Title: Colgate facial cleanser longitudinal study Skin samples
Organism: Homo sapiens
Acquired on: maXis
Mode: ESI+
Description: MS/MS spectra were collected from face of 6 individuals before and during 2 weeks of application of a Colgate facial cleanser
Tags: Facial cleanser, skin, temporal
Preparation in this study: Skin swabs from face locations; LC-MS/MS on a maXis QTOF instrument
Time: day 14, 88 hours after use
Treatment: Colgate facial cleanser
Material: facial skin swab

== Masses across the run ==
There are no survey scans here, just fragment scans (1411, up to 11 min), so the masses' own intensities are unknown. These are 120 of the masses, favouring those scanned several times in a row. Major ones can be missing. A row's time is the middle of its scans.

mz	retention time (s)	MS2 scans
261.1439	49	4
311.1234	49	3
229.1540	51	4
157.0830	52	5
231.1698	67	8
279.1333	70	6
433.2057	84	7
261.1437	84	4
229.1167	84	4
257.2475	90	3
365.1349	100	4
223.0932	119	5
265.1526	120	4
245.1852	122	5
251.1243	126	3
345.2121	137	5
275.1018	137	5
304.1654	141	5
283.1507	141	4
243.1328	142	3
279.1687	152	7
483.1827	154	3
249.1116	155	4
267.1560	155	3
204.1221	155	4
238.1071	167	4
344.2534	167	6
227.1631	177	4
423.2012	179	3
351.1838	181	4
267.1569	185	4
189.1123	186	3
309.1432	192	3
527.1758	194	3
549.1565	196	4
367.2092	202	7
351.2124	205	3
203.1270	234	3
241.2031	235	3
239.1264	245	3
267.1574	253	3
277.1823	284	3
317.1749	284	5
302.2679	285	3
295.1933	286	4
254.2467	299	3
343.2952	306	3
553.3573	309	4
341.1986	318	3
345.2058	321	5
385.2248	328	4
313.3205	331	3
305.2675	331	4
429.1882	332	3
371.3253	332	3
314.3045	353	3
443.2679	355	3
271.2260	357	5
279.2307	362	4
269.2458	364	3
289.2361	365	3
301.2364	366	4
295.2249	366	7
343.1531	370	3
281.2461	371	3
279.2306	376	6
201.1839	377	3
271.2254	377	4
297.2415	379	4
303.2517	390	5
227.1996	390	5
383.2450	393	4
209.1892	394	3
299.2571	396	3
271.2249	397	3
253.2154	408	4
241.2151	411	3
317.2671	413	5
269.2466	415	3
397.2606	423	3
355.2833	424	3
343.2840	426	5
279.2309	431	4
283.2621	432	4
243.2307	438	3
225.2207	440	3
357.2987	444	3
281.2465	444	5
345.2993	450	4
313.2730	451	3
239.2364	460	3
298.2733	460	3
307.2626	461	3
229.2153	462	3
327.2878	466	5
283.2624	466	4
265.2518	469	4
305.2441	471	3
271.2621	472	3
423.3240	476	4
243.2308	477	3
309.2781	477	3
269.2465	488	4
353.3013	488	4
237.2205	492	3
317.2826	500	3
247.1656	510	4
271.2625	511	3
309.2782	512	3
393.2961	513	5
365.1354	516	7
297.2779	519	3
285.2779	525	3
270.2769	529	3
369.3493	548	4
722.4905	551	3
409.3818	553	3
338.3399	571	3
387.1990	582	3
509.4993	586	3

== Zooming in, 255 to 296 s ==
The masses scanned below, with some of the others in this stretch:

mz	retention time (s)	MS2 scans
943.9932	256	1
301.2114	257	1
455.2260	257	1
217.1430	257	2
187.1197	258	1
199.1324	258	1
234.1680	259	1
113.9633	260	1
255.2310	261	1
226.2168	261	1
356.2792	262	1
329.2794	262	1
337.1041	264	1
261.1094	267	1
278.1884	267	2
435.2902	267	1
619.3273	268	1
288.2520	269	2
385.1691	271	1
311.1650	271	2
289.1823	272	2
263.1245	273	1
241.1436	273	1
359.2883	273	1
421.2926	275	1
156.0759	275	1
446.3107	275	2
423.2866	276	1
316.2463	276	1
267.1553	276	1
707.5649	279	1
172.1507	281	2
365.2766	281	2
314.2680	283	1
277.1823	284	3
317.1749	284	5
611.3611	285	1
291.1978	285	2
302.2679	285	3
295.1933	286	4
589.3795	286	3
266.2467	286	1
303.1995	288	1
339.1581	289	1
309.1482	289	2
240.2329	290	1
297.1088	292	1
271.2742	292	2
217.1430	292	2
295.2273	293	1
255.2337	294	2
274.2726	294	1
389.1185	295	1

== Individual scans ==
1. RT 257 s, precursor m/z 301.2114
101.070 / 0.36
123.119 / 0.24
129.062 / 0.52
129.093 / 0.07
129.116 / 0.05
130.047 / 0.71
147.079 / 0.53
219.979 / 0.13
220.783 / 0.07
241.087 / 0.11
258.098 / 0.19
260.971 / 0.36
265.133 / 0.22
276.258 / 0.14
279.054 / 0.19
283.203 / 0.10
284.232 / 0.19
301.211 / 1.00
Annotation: Best ion formula, uncertain: C15H29N2O4+. Some main peaks are unassigned, so the spectrum may be mixed.

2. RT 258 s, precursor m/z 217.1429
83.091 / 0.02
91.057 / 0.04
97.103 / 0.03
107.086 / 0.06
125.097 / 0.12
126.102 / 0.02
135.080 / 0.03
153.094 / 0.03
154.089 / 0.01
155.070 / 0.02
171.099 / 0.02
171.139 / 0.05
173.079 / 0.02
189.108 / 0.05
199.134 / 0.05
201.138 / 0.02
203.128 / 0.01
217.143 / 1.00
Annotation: The ion is C11H21O4+. A better scan would help confirm this.

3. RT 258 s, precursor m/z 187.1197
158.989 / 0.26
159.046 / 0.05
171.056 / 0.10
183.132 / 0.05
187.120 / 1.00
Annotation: The ion is C10H16N2Na+. This ion alone may not settle the call.

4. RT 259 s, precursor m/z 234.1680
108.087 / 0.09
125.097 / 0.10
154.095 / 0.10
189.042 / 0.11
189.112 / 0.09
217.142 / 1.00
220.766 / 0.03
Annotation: Likely formula C11H20O4 ([M+NH4]+, ion C11H24NO4+). Confidence 0.93.
Candidates for C11H20O4 [M+NH4]+, with the chance of each: azelaic acid monoethyl ester, CCOC(=O)CCCCCCCC(=O)O (0.46) | Undecanedioic acid, O=C(O)CCCCCCCCCC(=O)O (0.03) | none of these (0.51)
Annotated peaks: 125.097: C8H13O+ | 189.112: C9H17O4+ | 217.142: C11H21O4+

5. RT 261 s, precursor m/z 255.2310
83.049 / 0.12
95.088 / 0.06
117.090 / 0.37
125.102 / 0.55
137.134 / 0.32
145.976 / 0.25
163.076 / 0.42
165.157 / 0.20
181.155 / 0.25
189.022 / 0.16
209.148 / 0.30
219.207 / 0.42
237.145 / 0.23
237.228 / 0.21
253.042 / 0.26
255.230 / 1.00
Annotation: The ion is C16H31O2+. A better scan would help confirm this. Some main peaks are unassigned, so the spectrum may be mixed.

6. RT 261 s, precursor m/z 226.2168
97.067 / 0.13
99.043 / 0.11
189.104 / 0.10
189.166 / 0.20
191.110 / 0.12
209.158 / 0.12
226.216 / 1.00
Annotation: Best ion formula, uncertain: C14H28NO+. A better scan would help confirm this.

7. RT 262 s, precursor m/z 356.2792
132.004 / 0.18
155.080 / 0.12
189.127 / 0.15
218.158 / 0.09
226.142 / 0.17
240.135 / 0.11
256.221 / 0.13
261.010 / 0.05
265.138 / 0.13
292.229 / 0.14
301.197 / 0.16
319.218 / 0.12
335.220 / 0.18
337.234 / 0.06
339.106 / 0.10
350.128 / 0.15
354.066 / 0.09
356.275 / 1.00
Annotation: Best ion formula, uncertain: C20H38NO4+. A better scan would help confirm this.

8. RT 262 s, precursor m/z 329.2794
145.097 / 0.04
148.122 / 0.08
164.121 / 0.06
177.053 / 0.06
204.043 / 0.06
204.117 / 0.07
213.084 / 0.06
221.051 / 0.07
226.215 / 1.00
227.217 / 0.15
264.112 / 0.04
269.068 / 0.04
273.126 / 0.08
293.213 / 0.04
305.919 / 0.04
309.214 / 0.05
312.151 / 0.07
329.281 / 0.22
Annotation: Likely formula C18H36N2O3 ([M+H]+, ion C18H37N2O3+). A better scan would help confirm this. Confidence 0.75.
Annotated peaks: 226.215: C14H28NO+ | 329.281: C18H37N2O3+ (precursor)

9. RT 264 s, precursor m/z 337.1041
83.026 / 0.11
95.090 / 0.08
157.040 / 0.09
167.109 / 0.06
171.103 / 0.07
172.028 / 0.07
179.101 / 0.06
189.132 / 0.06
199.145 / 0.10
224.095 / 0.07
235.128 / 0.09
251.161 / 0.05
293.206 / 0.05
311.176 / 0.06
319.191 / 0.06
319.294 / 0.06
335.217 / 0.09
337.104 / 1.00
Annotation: Best ion formula, uncertain: C18H18NaO5+. This ion alone may not settle the call.

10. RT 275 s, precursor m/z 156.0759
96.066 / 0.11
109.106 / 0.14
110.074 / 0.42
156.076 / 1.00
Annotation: Best ion formula, uncertain: C6H10N3O2+.

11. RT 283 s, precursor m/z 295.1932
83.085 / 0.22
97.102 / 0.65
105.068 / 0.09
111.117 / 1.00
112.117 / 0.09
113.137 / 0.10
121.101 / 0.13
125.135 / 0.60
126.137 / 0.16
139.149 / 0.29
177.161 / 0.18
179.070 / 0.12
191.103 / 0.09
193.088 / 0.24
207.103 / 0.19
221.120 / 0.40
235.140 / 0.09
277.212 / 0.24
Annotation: The ion is C14H31O4S+. Confidence 0.90.
Candidates for C14H30O4S [M+H]+, with the chance of each: sodium-tetradecyl-sulfate, CCCCC(CC)CCC(CC(C)C)OS(=O)(=O)O (0.24) | 7-hydroxytetradecane-5-sulfonic acid, CCCCCCCC(O)CC(CCCC)S(=O)(=O)O (0.07) | 5-hydroxytetradecane-7-sulfonic acid, CCCCCCCC(CC(O)CCCC)S(=O)(=O)O (0.07) | 7-hydroxytetradecane-4-sulfonic acid, CCCCCCCC(O)CCC(CCC)S(=O)(=O)O (0.06) | 10-hydroxytetradecane-7-sulfonic acid, CCCCCCC(CCC(O)CCCC)S(=O)(=O)O (0.04) | none of these (0.52)
Annotated peaks: 83.085: C6H11+ | 97.102: C7H13+ | 111.117: C8H15+ | 121.101: C9H13+ | 139.149: C10H19+ | 193.088: C8H17O3S+ | 207.103: C9H19O3S+ | 221.120: C10H21O3S+

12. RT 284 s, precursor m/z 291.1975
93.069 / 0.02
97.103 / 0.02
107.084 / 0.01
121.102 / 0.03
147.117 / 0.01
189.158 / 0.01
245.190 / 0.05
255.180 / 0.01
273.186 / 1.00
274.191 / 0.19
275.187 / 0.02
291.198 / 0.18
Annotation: Likely formula C15H30O3S ([M+H]+, ion C15H31O3S+). Confidence 0.78.
Annotated peaks: 273.186: C15H29O2S+ | 291.198: C15H31O3S+ (precursor)

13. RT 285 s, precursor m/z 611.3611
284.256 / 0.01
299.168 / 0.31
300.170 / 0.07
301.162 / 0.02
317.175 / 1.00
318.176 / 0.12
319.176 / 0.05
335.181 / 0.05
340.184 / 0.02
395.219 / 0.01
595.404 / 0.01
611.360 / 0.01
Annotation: Best ion formula, uncertain: C28H60NaO8S2+. Confidence 0.67.

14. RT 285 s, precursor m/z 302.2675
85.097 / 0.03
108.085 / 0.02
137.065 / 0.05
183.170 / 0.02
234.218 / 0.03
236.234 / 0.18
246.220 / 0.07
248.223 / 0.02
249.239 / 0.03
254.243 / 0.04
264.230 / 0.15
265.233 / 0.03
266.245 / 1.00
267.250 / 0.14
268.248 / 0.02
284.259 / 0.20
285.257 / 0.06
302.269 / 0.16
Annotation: Best ion formula, uncertain: C17H36NO3+. A better scan would help confirm this. Confidence 0.88.
Annotated peaks: 266.245: C17H32NO+ | 284.259: C17H34NO2+ | 302.269: C17H36NO3+ (precursor)

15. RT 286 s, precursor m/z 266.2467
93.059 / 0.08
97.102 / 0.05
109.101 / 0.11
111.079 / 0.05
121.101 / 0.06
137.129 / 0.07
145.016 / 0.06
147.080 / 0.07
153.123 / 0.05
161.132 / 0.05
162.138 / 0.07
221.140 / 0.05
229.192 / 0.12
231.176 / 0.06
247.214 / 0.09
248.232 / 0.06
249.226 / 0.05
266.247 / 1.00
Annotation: Best ion formula, uncertain: C17H32NO+.

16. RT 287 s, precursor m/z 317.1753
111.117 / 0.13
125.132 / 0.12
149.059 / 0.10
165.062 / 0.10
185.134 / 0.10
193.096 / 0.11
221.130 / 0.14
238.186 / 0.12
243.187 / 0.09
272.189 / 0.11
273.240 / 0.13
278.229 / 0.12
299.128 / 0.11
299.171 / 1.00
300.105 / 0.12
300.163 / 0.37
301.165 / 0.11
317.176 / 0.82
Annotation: Best ion formula, uncertain: C19H25O4+. A better scan would help confirm this. Some main peaks are unassigned, so the spectrum may be mixed.

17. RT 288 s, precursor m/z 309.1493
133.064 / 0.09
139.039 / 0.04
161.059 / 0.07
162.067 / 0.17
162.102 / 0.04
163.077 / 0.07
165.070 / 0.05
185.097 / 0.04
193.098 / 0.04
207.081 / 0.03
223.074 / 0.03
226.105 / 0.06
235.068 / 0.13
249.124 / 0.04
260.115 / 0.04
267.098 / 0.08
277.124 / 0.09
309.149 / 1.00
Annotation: Best ion formula, uncertain: C20H21O3+. A better scan would help confirm this.

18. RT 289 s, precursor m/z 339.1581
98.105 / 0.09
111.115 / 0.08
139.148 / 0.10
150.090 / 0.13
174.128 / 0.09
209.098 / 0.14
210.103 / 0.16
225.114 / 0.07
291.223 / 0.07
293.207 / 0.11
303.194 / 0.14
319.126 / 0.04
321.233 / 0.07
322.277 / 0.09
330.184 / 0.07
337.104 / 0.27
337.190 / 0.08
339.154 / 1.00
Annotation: Best ion formula, uncertain: C19H24NaO4+. This ion alone may not settle the call.

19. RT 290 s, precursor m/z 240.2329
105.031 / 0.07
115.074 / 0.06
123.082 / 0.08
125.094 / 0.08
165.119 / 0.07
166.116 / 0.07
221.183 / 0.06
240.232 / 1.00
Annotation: Best ion formula, uncertain: C15H30NO+. A better scan would help confirm this.

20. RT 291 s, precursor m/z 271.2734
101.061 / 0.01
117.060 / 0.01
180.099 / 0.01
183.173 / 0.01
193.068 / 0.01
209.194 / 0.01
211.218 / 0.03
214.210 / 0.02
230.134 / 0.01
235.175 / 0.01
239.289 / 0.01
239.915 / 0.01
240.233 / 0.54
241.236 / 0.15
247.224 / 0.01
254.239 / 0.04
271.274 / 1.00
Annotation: Likely formula C16H34N2O ([M+H]+, ion C16H35N2O+). A better scan would help confirm this. Confidence 0.92.
Candidates for C16H34N2O [M+H]+, with the chance of each: N-[3-(methylamino)propyl]dodecanamide, CCCCCCCCCCCC(=O)NCCCNC (0.11) | N-(3-aminopropyl)-N-methyldodecanamide, CCCCCCCCCCCC(=O)N(C)CCCN (0.08) | none of these (0.81)
Annotated peaks: 211.218: C13H27N2+ | 240.233: C15H30NO+ | 271.274: C16H35N2O+ (precursor)

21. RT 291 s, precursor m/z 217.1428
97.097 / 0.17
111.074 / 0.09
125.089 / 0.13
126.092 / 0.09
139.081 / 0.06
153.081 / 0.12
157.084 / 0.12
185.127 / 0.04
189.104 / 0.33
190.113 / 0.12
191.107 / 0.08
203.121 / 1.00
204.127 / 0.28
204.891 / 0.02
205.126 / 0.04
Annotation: The ion is C11H21O4+. A better scan would help confirm this. Some main peaks are unassigned, so the spectrum may be mixed.

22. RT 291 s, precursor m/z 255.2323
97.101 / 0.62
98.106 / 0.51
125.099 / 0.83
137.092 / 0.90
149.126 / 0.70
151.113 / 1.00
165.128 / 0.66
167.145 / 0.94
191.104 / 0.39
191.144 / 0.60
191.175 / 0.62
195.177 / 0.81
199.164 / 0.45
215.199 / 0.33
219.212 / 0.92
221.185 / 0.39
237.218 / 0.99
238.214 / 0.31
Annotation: Best ion formula, uncertain: C16H31O2+.

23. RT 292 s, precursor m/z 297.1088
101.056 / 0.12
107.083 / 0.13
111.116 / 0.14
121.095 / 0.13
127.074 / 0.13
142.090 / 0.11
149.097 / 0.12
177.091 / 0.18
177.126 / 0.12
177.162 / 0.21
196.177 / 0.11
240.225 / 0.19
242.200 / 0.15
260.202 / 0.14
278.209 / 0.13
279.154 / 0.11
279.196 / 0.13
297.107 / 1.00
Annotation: Small ions: 149.097 C10H13O+, 111.116 C8H15+.

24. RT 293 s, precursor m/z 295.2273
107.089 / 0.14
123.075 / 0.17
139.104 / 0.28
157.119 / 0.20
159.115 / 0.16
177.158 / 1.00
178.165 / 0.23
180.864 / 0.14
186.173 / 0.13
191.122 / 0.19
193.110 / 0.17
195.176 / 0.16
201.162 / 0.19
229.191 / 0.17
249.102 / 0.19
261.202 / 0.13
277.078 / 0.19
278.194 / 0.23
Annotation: The ion is C18H31O3+. A better scan would help confirm this. Some main peaks are unassigned, so the spectrum may be mixed.

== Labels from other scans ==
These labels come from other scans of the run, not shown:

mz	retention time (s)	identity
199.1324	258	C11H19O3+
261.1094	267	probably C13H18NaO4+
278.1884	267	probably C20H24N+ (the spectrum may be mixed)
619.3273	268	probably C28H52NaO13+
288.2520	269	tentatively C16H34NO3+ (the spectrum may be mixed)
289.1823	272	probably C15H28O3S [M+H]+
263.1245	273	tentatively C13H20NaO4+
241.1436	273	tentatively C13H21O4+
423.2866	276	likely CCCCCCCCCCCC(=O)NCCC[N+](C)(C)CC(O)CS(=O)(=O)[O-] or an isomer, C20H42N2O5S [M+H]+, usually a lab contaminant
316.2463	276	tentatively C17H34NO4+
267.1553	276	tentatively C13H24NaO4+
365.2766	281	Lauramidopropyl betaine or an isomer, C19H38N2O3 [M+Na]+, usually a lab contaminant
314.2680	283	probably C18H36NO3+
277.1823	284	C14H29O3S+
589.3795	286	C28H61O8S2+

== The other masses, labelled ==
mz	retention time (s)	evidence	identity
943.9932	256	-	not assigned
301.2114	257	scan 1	tentatively C15H29N2O4+ (the spectrum may be mixed)
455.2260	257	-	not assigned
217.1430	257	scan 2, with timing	probably [M+H]+ of the molecule that gives 234.1680 (C11H20O4)
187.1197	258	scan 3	probably C10H16N2Na+
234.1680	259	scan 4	probably C11H20O4 [M+NH4]+
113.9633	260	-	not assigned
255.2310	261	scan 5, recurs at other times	probably C16H31O2+ (the spectrum may be mixed) (perhaps background, or a peak's tail)
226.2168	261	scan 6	tentatively C14H28NO+
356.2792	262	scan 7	tentatively C20H38NO4+
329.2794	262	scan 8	probably C18H36N2O3 [M+H]+
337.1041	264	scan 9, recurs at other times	tentatively C18H18NaO5+ (perhaps background, or a peak's tail)
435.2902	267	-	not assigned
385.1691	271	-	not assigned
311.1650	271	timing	probably [M+Na]+ of the molecule that gives 289.1823 (C15H28O3S)
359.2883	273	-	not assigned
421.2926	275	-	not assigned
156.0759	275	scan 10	tentatively C6H10N3O2+
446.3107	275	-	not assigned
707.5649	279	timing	probably [2M+Na]+ of the molecule that gives 365.2766 (Lauramidopropyl betaine or an isomer), usually a lab contaminant
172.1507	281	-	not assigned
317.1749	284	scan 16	tentatively C19H25O4+ (the spectrum may be mixed)
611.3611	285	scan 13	tentatively C28H60NaO8S2+
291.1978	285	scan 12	probably C15H30O3S [M+H]+
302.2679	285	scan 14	tentatively C17H36NO3+
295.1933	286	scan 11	C14H31O4S+
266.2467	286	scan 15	tentatively C17H32NO+
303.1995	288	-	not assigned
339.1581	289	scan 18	tentatively C19H24NaO4+
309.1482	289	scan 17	tentatively C20H21O3+
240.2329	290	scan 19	tentatively C15H30NO+
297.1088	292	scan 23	not assigned
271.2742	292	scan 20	probably C16H34N2O [M+H]+
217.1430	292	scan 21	probably C11H21O4+ (the spectrum may be mixed)
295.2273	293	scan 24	probably C18H31O3+ (the spectrum may be mixed)
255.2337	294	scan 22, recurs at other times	tentatively C16H31O2+ (perhaps background, or a peak's tail)
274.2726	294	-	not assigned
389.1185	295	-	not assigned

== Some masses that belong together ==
- At 259 s, 2 masses probably come from one molecule, C11H20O4: 234.1680 [M+NH4]+ and 217.1430 [M+H]+.
- At 272 s, 2 masses probably come from one molecule, C15H28O3S: 289.1823 [M+H]+ and 311.1650 [M+Na]+.
- At 281 s, 2 masses probably come from one molecule, Lauramidopropyl betaine or an isomer (C19H38N2O3), usually a lab contaminant: 365.2766 [M+Na]+ and 707.5649 [2M+Na]+.